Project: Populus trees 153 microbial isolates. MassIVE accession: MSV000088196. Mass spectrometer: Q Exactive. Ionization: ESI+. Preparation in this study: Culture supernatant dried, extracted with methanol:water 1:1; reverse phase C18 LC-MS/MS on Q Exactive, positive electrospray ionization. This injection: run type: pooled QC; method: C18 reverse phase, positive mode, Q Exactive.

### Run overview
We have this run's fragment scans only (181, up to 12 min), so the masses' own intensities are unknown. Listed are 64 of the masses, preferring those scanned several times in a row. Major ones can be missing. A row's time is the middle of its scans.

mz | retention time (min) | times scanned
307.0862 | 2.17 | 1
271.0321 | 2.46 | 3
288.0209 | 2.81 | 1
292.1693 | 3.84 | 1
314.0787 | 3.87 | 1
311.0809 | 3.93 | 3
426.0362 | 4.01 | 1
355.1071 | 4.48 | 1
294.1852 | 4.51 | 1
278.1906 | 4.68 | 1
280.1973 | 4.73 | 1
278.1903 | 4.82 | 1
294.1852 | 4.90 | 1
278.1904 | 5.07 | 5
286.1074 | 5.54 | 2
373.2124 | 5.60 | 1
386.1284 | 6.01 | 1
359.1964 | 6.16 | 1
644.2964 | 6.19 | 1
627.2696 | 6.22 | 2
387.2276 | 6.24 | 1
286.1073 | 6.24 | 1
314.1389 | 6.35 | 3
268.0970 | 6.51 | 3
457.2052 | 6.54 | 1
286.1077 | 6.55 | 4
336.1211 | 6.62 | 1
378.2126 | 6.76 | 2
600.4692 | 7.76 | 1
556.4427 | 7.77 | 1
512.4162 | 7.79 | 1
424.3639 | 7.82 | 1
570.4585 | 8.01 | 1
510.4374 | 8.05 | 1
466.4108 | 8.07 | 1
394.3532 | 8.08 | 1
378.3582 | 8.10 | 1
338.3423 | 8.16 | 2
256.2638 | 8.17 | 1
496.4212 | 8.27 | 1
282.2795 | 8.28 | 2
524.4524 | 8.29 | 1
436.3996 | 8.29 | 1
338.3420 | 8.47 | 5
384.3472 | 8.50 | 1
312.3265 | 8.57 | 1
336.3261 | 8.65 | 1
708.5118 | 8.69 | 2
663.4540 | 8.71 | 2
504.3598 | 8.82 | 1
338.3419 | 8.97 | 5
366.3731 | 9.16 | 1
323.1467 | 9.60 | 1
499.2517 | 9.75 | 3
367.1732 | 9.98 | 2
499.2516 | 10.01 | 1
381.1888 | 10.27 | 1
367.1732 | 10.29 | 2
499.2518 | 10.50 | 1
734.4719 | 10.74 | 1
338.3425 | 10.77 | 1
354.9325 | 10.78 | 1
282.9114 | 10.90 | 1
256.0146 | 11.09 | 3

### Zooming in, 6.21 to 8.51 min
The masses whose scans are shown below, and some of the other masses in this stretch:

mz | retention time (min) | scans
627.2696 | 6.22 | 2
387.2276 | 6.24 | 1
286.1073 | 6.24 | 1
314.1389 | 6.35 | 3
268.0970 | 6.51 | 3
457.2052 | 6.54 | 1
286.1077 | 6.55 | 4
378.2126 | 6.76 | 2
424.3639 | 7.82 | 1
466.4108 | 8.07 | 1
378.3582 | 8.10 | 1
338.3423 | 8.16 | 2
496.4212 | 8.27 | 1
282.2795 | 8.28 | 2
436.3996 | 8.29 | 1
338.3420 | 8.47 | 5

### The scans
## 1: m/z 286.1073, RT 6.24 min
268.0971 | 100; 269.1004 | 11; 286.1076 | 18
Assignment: [M+H]+ of C16H15NO4, probably Coumarin 343, O=C(O)c1cc2cc3c4c(c2oc1=O)CCCN4CCC3. Likely class: Coumarins and derivatives.
Candidates for C16H15NO4 [M+H]+, with the chance of each: Coumarin 343, O=C(O)c1cc2cc3c4c(c2oc1=O)CCCN4CCC3 (0.81) | not listed (0.19)
Annotated peaks: 268.0971 C16H14NO3+ | 286.1076 C16H16NO4+ (precursor)

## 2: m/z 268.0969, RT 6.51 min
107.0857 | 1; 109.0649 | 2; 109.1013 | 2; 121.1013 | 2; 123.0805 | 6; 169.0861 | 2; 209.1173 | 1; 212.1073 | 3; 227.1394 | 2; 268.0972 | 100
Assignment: The ion is C16H14NO3+. A better scan would help confirm this.

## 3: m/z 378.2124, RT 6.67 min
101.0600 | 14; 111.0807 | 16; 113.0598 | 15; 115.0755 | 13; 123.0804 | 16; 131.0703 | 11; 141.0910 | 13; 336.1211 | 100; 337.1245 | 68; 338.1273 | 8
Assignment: Best ion formula, uncertain: C17H32NO8+. This ion alone may not settle the call. Much of the strong signal is not assigned to this ion.

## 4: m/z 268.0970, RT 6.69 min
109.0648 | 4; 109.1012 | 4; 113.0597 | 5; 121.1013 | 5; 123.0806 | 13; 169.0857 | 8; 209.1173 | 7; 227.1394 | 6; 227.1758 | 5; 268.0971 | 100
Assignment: Best ion formula, uncertain: C16H14NO3+. A better scan would help confirm this.

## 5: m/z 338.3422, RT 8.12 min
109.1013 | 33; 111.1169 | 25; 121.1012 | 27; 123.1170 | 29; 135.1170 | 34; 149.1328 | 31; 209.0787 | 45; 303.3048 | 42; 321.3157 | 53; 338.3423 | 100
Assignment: Tentatively the lipid FA 22:1 amide (C22H43NO, [M+H]+).
Annotated peaks: 109.1013 C8H13+ | 111.1169 C8H15+ | 121.1012 C9H13+ | 123.1170 C9H15+ | 135.1170 C10H15+ | 149.1328 C11H17+ | 303.3048 C22H39+ | 321.3157 C22H41O+ | 338.3423 C22H44NO+ (precursor)

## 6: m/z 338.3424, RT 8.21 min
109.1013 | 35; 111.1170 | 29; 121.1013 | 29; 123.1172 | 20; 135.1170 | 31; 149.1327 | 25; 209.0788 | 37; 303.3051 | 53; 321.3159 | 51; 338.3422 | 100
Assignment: Tentatively the lipid FA 22:1 amide (C22H43NO, [M+H]+).
Annotated peaks: 109.1013 C8H13+ | 111.1170 C8H15+ | 121.1013 C9H13+ | 123.1172 C9H15+ | 135.1170 C10H15+ | 149.1327 C11H17+ | 303.3051 C22H39+ | 321.3159 C22H41O+ | 338.3422 C22H44NO+ (precursor)

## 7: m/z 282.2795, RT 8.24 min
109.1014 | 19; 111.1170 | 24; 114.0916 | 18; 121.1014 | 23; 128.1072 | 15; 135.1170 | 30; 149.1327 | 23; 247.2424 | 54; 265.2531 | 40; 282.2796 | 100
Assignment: Tentatively the lipid FA 18:1 amide (C18H35NO, [M+H]+).
Annotated peaks: 109.1014 C8H13+ | 111.1170 C8H15+ | 114.0916 C6H12NO+ | 121.1014 C9H13+ | 128.1072 C7H14NO+ | 135.1170 C10H15+ | 149.1327 C11H17+ | 247.2424 C18H31+ | 265.2531 C18H33O+ | 282.2796 C18H36NO+ (precursor)

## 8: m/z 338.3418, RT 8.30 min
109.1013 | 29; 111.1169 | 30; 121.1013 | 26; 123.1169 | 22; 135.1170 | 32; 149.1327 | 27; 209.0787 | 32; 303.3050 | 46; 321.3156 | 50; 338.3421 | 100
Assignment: Tentatively the lipid FA 22:1 amide (C22H43NO, [M+H]+).
Annotated peaks: 109.1013 C8H13+ | 111.1169 C8H15+ | 121.1013 C9H13+ | 123.1169 C9H15+ | 135.1170 C10H15+ | 149.1327 C11H17+ | 303.3050 C22H39+ | 321.3156 C22H41O+ | 338.3421 C22H44NO+ (precursor)

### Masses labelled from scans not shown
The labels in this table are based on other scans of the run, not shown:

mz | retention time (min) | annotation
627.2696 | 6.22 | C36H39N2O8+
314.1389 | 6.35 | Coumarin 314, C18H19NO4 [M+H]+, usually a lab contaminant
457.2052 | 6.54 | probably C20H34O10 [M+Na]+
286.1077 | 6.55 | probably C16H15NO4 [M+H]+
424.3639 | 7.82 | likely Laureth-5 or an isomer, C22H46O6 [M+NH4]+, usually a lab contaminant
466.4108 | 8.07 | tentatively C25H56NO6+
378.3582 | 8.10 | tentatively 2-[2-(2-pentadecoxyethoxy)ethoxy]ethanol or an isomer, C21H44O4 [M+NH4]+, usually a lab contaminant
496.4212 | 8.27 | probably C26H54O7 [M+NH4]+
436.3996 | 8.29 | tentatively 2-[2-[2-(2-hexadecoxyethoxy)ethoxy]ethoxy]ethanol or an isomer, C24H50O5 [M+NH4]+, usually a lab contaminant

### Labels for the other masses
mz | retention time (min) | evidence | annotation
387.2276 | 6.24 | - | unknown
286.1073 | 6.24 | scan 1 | likely Coumarin 343, C16H15NO4 [M+H]+, usually a lab contaminant
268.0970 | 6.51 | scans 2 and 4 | probably C16H14NO3+
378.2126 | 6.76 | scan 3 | tentatively C17H32NO8+ (the spectrum may be mixed)
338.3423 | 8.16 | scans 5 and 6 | tentatively FA 22:1 amide, C22H43NO [M+H]+, usually a lab contaminant
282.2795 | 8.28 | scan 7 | tentatively FA 18:1 amide, C18H35NO [M+H]+, usually a lab contaminant
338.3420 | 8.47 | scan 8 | tentatively FA 22:1 amide, C22H43NO [M+H]+, usually a lab contaminant